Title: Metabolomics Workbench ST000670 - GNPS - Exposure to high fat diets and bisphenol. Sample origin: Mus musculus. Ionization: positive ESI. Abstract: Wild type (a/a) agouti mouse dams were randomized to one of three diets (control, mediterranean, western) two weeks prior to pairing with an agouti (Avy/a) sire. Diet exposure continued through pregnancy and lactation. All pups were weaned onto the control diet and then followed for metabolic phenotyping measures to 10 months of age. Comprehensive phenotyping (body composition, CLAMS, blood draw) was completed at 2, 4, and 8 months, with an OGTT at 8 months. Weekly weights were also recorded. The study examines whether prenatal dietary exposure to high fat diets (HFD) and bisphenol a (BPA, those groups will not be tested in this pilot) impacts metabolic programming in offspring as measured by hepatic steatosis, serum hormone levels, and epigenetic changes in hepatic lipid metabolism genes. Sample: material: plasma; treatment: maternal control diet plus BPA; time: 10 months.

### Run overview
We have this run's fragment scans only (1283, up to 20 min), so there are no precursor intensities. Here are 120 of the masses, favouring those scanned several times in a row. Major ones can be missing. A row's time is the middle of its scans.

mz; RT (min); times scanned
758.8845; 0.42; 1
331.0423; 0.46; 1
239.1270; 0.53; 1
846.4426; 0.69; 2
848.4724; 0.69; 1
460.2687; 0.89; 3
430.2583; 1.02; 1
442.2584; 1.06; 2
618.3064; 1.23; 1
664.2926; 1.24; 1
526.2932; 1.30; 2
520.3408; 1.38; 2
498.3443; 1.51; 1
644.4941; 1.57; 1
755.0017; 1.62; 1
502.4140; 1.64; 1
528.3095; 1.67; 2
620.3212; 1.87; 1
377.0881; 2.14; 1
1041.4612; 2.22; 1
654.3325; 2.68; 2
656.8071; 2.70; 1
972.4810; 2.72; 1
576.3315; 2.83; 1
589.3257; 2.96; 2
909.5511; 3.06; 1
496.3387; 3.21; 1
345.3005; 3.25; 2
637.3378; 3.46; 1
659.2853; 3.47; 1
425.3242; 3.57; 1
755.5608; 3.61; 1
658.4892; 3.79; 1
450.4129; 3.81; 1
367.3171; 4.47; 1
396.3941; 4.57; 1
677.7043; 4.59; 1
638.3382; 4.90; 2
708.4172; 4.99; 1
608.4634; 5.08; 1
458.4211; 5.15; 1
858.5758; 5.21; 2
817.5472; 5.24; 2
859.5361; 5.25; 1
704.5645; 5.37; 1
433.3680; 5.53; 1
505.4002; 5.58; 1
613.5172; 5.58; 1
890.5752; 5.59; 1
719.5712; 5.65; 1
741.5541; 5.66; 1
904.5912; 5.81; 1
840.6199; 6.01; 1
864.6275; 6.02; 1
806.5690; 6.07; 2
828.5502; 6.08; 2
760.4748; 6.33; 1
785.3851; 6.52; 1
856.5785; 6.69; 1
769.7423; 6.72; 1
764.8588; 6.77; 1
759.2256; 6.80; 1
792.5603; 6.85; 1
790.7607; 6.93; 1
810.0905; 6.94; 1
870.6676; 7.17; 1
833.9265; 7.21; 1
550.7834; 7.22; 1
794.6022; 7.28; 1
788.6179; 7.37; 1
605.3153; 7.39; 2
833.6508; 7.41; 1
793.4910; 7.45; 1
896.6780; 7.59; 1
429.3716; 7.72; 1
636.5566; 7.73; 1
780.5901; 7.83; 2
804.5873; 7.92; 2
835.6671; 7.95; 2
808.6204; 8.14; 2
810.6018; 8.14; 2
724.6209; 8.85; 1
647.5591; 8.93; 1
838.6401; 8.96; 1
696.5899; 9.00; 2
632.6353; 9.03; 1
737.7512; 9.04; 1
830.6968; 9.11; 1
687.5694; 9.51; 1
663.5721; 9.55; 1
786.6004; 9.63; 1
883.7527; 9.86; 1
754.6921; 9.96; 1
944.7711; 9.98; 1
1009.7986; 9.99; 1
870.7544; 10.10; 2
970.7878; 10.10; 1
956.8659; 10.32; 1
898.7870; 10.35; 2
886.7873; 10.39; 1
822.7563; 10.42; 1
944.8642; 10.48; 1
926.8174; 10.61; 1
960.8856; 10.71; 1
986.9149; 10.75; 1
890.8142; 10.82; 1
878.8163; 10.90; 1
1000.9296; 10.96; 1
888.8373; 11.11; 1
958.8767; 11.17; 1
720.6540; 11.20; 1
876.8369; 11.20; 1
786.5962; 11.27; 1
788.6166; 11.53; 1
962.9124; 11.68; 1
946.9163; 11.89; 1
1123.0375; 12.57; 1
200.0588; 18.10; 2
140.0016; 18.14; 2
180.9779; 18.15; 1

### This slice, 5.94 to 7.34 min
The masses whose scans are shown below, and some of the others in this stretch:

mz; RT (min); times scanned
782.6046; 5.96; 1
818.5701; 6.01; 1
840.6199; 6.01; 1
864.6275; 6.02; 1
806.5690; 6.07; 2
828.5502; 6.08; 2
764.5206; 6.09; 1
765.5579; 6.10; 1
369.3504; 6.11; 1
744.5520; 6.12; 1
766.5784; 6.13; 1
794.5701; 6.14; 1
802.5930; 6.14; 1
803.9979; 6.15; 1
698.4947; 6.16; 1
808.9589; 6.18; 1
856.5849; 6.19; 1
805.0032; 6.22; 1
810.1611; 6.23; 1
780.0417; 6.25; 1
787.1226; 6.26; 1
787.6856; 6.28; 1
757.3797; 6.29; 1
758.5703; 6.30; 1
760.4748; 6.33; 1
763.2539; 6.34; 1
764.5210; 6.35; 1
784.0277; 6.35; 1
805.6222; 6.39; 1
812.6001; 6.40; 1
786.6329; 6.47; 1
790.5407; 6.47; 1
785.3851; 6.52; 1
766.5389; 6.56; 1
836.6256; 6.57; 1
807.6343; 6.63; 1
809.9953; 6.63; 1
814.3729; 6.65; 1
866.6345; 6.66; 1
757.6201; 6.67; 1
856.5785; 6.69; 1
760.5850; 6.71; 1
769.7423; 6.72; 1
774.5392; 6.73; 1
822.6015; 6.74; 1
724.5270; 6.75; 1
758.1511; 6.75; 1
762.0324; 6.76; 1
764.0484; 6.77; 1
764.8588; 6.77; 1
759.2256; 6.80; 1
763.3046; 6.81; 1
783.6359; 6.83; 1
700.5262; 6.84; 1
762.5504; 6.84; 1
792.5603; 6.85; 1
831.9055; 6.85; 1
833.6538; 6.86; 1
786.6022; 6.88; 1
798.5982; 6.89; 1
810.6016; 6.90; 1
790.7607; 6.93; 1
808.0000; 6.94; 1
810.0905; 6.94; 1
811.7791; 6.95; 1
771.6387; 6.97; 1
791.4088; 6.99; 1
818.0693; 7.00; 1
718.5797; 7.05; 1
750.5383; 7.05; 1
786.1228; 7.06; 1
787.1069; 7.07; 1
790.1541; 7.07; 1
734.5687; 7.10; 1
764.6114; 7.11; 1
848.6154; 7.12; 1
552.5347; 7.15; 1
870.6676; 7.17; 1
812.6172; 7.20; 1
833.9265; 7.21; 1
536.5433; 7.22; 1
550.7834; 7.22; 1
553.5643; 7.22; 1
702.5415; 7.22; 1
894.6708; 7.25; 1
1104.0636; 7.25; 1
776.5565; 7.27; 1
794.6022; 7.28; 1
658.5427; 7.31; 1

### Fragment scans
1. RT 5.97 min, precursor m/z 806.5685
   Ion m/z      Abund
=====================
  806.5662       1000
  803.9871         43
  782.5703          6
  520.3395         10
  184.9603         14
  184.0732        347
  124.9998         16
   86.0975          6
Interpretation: PC 38:6, C46H80NO8P, [M+H]+; phosphatidylcholine by its class-specific fragments. Sum composition; the individual chains are not resolved.
Fragment ions: 124.9998 = C2H6O4P+; 184.0732 = C5H15NO4P+; 806.5662 = precursor

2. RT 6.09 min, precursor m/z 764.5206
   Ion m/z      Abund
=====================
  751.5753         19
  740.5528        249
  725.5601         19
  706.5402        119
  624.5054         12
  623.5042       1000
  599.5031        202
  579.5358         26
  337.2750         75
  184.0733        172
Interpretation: Composition C43H75NO8P+; not identified further. Class: Glycerophospholipids.
Fragment ions: 184.0733 = C5H15NO4P+; 337.2750 = C21H37O3+; 599.5031 = C39H67O4+; 623.5042 = C41H67O4+

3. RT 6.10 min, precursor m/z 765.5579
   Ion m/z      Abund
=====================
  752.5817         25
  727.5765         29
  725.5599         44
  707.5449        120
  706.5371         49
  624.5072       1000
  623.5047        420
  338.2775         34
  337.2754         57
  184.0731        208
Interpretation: Best ion formula, uncertain: C43H78N2O7P+.

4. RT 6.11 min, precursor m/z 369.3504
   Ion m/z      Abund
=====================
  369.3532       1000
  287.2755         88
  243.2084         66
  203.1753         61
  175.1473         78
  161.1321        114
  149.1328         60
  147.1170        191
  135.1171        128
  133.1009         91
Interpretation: Composition C27H45+; not identified further. Class: Steroids and steroid derivatives.
Fragment ions: 133.1009 = C10H13+; 135.1171 = C10H15+; 147.1170 = C11H15+; 149.1328 = C11H17+; 161.1321 = C12H17+; 369.3532 = precursor

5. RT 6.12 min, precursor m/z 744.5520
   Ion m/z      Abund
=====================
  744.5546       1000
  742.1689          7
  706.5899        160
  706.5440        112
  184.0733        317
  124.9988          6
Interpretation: Best ion formula, uncertain: C41H79NO8P+. Class: Glycerophospholipids.
Fragment ions: 184.0733 = C5H15NO4P+; 744.5546 = precursor

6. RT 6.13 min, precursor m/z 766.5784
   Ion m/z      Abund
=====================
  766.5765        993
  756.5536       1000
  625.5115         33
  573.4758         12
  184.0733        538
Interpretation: Best ion formula, uncertain: C44H81NO7P+. A better scan would help confirm this.

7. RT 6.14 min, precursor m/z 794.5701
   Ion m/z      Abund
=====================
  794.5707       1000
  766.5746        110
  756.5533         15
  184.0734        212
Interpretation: Likely formula C45H80NO8P ([M+H]+, ion C45H81NO8P+). Class: Glycerophospholipids.
Fragment ions: 184.0734 = C5H15NO4P+; 756.5533 = C42H79NO8P+ loss of C3H2; 766.5746 = C44H81NO7P+ loss of CO; 794.5707 = precursor

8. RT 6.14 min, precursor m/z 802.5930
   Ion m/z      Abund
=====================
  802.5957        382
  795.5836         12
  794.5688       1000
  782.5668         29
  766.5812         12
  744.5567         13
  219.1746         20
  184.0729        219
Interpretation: Best ion formula, uncertain: C44H85NO9P+. A better scan would help confirm this. Much of the strong signal is not assigned to this ion.

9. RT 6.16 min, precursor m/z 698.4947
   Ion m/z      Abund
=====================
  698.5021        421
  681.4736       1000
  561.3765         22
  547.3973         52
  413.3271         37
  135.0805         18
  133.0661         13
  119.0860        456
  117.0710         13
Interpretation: Best ion formula, uncertain: C42H68NO7+.
Fragment ions: 119.0860 = C9H11+; 547.3973 = C33H55O6+; 681.4736 = C42H65O7+ loss of NH3; 698.5021 = precursor
Chance of each structure for C42H64O7 [M+NH4]+: CCCCCCCCCCCCCCCCCC(=O)OCC(O)C1OC(c2ccc(C)c(C)c2)OC2COC(c3ccc(C)c(C)c3)OC21 (14%); not listed (86%)

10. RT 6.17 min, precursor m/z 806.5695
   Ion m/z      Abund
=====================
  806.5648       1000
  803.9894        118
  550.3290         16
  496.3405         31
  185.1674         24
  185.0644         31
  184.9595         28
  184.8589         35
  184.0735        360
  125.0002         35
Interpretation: [M+H]+ of PC 38:6, C46H80NO8P (rule-based lipid annotation).
Fragment ions: 125.0002 = C2H6O4P+; 184.0735 = C5H15NO4P+; 550.3290 = C30H49NO6P+; 806.5648 = precursor

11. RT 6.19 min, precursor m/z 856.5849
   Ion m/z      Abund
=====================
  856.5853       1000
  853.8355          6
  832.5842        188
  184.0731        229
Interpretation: Likely formula C50H82NO8P ([M+H]+, ion C50H83NO8P+). Class: Glycerophospholipids.
Fragment ions: 184.0731 = C5H15NO4P+; 856.5853 = precursor

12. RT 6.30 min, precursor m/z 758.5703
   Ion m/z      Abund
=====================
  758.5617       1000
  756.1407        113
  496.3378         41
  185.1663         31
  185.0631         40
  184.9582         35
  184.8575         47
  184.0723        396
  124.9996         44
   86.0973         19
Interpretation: phosphatidylcholine; PC 34:2; C42H80NO8P; [M+H]+.
Fragment ions: 86.0973 = C5H12N+; 124.9996 = C2H6O4P+; 496.3378 = C24H51NO7P+; 758.5617 = precursor

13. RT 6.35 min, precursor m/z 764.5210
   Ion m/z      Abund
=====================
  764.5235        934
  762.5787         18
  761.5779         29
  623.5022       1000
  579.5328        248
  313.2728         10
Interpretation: [M+H]+ of PE 38:6, C43H74NO8P (rule-based lipid annotation).
Fragment ions: 579.5328 = C37H71O4+; 764.5235 = precursor

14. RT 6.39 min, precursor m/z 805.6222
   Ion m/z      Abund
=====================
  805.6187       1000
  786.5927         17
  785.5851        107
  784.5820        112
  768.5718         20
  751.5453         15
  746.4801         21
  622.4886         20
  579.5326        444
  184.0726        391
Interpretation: Best ion formula, uncertain: C47H86N2O6P+.

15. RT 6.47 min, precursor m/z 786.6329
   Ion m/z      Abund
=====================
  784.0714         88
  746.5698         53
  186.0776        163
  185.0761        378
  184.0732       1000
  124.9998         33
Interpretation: Precursor ion composition C45H89NO7P+; no structure assigned.
Fragment ions: 184.0732 = C5H15NO4P+

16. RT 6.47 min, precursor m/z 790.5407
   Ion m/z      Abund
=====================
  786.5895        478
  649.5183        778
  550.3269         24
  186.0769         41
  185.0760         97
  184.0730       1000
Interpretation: Best ion formula, uncertain: C45H77NO8P+.

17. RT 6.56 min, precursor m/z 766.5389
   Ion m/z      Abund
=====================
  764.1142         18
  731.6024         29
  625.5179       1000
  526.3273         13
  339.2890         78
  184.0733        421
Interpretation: Composition C43H77NO8P+; not identified further.

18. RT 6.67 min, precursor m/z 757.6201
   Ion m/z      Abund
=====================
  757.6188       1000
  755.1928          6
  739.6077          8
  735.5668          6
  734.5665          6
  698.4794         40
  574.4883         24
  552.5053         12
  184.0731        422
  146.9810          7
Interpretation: [M+H]+ of SM 38:2;O2, C43H85N2O6P (rule-based lipid annotation). Sum composition; the individual chains are not resolved.
Fragment ions: 184.0731 = C5H15NO4P+; 757.6188 = precursor

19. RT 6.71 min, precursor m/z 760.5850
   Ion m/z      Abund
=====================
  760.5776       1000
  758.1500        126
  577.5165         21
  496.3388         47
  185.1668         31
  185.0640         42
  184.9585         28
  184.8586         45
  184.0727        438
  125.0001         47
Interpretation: Lipid: PC 34:1 (C42H82NO8P, [M+H]+). Sum composition; the individual chains are not resolved.
Fragment ions: 125.0001 = C2H6O4P+; 184.0727 = C5H15NO4P+; 496.3388 = C24H51NO7P+; 760.5776 = precursor

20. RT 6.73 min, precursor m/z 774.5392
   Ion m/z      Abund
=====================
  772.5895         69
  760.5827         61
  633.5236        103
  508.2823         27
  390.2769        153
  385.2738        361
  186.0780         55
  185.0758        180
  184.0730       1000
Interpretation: Composition C45H77NO7P+; not identified further. Class: Glycerophospholipids.
Fragment ions: 184.0730 = C5H15NO4P+; 390.2769 = C20H41NO4P+

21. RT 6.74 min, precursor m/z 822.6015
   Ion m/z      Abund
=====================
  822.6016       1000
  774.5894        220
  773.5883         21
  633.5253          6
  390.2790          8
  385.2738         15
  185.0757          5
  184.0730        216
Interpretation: Best ion formula, uncertain: C47H85NO8P+. A better scan would help confirm this.

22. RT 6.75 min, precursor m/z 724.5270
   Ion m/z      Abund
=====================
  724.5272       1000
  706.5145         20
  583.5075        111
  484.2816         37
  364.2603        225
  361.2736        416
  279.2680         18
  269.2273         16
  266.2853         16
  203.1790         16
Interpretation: Composition C41H75NO7P+; not identified further.
Fragment ions: 279.2680 = C19H35O+; 361.2736 = C23H37O3+; 364.2603 = C18H39NO4P+; 484.2816 = C25H43NO6P+; 583.5075 = C39H67O3+; 706.5145 = C41H73NO6P+ loss of H2O; 724.5272 = precursor

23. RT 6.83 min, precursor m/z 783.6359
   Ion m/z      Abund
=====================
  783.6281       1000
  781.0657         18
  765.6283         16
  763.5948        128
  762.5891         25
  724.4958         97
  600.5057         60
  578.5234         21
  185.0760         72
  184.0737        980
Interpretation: SM 40:3;O2, C45H87N2O6P, [M+H]+; sphingomyelin by its class-specific fragments.
Fragment ions: 184.0737 = C5H15NO4P+

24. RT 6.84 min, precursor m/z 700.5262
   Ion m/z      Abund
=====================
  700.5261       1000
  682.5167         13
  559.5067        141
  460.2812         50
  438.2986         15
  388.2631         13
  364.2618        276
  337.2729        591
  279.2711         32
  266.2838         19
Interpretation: A weak lead: PE O-34:3, C39H74NO7P, [M+H]+.
Fragment ions: 337.2729 = C21H37O3+; 364.2618 = C18H39NO4P+; 460.2812 = C23H43NO6P+; 559.5067 = C37H67O3+; 700.5261 = precursor

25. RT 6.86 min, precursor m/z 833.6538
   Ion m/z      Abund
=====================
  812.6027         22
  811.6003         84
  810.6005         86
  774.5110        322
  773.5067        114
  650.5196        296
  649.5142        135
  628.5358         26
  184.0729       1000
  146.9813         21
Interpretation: A weak lead: SM 44:6;O2, C49H89N2O6P, [M+H]+.
Fragment ions: 184.0729 = C5H15NO4P+

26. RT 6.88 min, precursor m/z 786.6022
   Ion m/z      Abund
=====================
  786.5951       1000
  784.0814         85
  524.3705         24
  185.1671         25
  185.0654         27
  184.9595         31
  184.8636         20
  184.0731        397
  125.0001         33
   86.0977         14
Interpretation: phosphatidylcholine; PC 36:2; C44H84NO8P; [M+H]+.
Fragment ions: 125.0001 = C2H6O4P+; 184.0731 = C5H15NO4P+; 524.3705 = C26H55NO7P+; 786.5951 = precursor

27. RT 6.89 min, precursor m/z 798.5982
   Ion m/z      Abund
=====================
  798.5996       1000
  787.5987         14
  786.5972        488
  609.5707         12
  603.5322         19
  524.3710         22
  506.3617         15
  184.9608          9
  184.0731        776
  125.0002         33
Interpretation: Composition C45H85NO8P+; not identified further.
Fragment ions: 125.0002 = C2H6O4P+; 184.0731 = C5H15NO4P+; 798.5996 = precursor

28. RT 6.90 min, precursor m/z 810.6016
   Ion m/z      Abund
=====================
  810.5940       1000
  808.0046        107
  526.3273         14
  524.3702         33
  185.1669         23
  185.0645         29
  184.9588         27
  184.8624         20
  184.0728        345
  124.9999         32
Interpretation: phosphatidylcholine; PC 38:4; C46H84NO8P; [M+H]+.
Fragment ions: 124.9999 = C2H6O4P+; 184.0728 = C5H15NO4P+; 524.3702 = C26H55NO7P+; 526.3273 = C28H49NO6P+; 810.5940 = precursor

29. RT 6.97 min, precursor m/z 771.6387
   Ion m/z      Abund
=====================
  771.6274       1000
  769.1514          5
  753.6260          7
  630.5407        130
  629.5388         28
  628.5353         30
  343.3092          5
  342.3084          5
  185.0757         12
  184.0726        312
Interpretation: Level 3: SM 39:2;O2 | C44H87N2O6P | [M+H]+.
Fragment ions: 184.0726 = C5H15NO4P+; 629.5388 = C36H74N2O4P+

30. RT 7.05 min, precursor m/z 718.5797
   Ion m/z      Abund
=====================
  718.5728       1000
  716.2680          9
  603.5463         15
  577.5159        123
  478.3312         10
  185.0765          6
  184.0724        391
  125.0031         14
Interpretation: Composition C40H81NO7P+; not identified further.

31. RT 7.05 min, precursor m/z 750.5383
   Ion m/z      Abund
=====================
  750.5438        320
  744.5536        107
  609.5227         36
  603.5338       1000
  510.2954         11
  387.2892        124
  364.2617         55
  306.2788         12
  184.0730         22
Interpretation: Best ion formula, uncertain: C43H77NO7P+.
Fragment ions: 364.2617 = C18H39NO4P+; 387.2892 = C25H39O3+; 603.5338 = C39H71O4+; 750.5438 = precursor

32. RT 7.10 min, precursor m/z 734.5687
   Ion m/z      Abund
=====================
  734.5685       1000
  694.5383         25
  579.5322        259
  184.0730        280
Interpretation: Likely formula C40H80NO8P ([M+H]+, ion C40H81NO8P+). Class: Glycerophospholipids.
Fragment ions: 184.0730 = C5H15NO4P+; 579.5322 = C37H71O4+; 694.5383 = C37H77NO8P+ loss of C3H4; 734.5685 = precursor
Chance of each structure for C40H80NO8P [M+H]+: CCCCCCCCCCCCCCCCC(=O)OCC(COP(=O)(O)OCCNC)OC(=O)CCCCCCCCCCCCCCCC (48%); PE-NMe(16:0/18:0), CCCCCCCCCCCCCCCCCC(=O)OC(COC(=O)CCCCCCCCCCCCCCC)COP(=O)(O)OCCNC (3%); not listed (49%)

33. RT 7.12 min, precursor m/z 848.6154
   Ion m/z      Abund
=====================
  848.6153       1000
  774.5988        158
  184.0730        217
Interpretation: Likely formula C49H86NO8P ([M+H]+, ion C49H87NO8P+). Class: Glycerophospholipids.
Fragment ions: 184.0730 = C5H15NO4P+; 848.6153 = precursor

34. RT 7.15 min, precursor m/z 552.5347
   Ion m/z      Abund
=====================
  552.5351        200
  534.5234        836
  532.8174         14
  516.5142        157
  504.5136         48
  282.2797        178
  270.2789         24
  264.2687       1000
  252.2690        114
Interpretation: The fragments point to ceramide: Cer 18:1;O2/17:0, C35H69NO3, [M+H]+.
Fragment ions: 252.2690 = C17H34N+; 264.2687 = C18H34N+; 282.2797 = C18H36NO+; 504.5136 = C34H66NO+ loss of CH4O2; 516.5142 = C35H66NO+ loss of 2 H2O; 534.5234 = C35H68NO2+ loss of H2O; 552.5351 = precursor

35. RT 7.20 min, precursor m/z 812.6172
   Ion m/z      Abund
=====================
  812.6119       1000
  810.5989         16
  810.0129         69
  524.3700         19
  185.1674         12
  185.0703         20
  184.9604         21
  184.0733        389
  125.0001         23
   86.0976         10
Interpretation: phosphatidylcholine; PC 38:3; C46H86NO8P; [M+H]+.
Fragment ions: 125.0001 = C2H6O4P+; 184.0733 = C5H15NO4P+; 524.3700 = C26H55NO7P+; 812.6119 = precursor

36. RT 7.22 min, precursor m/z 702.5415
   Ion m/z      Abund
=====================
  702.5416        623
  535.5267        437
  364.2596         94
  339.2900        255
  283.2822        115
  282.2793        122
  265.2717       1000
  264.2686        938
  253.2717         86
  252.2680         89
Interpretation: Composition C39H77NO7P+; not identified further. Class: Glycerophospholipids.
Fragment ions: 252.2680 = C17H34N+; 264.2686 = C18H34N+; 282.2793 = C18H36NO+; 339.2900 = C21H39O3+; 364.2596 = C18H39NO4P+; 702.5416 = precursor

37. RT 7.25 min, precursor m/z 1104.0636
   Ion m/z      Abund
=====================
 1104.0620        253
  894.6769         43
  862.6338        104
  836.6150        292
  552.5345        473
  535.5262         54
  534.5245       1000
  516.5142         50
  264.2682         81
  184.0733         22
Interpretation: Best ion formula, uncertain: C70H139N2O6+. Much of the strong signal is not assigned to this ion.

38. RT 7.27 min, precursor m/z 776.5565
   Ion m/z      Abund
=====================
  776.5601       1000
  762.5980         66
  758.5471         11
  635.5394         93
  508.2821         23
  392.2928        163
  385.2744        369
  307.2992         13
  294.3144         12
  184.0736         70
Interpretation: Composition C45H79NO7P+; not identified further. Class: Glycerophospholipids.
Fragment ions: 184.0736 = C5H15NO4P+; 385.2744 = C25H37O3+; 392.2928 = C20H43NO4P+; 508.2821 = C27H43NO6P+; 776.5601 = precursor

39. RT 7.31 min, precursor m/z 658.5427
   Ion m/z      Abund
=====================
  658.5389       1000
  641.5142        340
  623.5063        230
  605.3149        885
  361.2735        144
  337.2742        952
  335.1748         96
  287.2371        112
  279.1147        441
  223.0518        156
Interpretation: DG 18:2_20:4, C41H68O5, [M+NH4]+; diacylglycerol by its class-specific fragments.
Fragment ions: 287.2371 = C20H31O+; 335.1748 = C18H25NO5+•; 337.2742 = C21H37O3+; 361.2735 = C23H37O3+; 623.5063 = C41H67O4+ loss of H2O + NH3; 641.5142 = C41H69O5+ loss of NH3; 658.5389 = precursor

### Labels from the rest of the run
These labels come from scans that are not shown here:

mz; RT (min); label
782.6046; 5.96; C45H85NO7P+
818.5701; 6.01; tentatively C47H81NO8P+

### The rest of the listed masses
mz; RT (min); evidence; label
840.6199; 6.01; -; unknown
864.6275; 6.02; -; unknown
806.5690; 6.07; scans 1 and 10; PC 38:6, C46H80NO8P [M+H]+
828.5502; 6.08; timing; probably [M+Na]+ of the molecule that gives 806.5690 (PC 38:6)
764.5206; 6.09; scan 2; C43H75NO8P+
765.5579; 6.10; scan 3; tentatively C43H78N2O7P+
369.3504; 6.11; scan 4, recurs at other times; C27H45+ (perhaps background, or a peak's tail)
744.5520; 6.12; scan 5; tentatively C41H79NO8P+
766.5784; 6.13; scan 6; tentatively C44H81NO7P+
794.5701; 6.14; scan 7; probably C45H80NO8P [M+H]+
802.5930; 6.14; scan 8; tentatively C44H85NO9P+ (the spectrum may be mixed)
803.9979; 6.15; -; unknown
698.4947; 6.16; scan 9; tentatively C42H68NO7+
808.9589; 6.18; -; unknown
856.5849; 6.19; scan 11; probably C50H82NO8P [M+H]+
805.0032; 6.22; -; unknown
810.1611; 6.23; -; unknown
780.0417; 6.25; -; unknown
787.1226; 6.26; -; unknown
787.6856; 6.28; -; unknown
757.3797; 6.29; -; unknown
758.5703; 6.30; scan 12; PC 34:2, C42H80NO8P [M+H]+
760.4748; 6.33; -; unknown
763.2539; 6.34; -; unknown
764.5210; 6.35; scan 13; PE 38:6, C43H74NO8P [M+H]+
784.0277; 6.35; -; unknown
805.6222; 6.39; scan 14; tentatively C47H86N2O6P+
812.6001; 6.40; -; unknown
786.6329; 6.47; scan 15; C45H89NO7P+
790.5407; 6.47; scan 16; tentatively C45H77NO8P+
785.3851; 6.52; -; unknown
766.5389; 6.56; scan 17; probably C43H77NO8P+
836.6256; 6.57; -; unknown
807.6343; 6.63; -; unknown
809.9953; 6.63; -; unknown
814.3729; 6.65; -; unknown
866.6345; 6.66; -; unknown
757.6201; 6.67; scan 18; SM 38:2;O2, C43H85N2O6P [M+H]+
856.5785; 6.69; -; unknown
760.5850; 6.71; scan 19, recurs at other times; PC 34:1, C42H82NO8P [M+H]+ (perhaps background, or a peak's tail)
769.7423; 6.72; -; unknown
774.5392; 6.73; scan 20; C45H77NO7P+
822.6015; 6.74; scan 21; tentatively C47H85NO8P+
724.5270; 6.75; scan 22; C41H75NO7P+
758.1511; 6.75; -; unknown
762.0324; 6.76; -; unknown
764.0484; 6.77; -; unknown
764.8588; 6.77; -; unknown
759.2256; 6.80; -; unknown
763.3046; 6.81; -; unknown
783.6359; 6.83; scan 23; SM 40:3;O2, C45H87N2O6P [M+H]+
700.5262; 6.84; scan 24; tentatively PE O-34:3, C39H74NO7P [M+H]+
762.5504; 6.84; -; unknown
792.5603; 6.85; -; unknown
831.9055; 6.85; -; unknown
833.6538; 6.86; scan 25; tentatively SM 44:6;O2, C49H89N2O6P [M+H]+
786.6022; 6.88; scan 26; PC 36:2, C44H84NO8P [M+H]+
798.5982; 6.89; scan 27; C45H85NO8P+
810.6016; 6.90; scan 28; PC 38:4, C46H84NO8P [M+H]+
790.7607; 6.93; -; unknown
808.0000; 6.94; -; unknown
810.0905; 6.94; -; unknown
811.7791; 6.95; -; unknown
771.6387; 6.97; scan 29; SM 39:2;O2, C44H87N2O6P [M+H]+
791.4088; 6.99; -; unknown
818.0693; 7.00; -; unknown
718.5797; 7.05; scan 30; C40H81NO7P+
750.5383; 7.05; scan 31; tentatively C43H77NO7P+
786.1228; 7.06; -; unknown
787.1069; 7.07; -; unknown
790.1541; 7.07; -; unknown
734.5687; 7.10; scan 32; probably C40H80NO8P [M+H]+
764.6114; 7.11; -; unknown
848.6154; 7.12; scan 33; probably C49H86NO8P [M+H]+
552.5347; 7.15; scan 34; Cer 18:1;O2/17:0, C35H69NO3 [M+H]+
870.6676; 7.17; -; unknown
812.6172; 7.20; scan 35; PC 38:3, C46H86NO8P [M+H]+
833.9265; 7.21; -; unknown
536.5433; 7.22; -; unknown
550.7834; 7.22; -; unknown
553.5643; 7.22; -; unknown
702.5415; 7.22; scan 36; C39H77NO7P+
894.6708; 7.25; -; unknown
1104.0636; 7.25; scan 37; tentatively C70H139N2O6+ (the spectrum may be mixed)
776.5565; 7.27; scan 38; C45H79NO7P+
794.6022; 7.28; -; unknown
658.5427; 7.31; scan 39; DG 18:2_20:4, C41H68O5 [M+NH4]+

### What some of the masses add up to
- At 6.07 min, 2 masses probably come from one molecule, PC 38:6 (C46H80NO8P): 806.5690 [M+H]+ and 828.5502 [M+Na]+.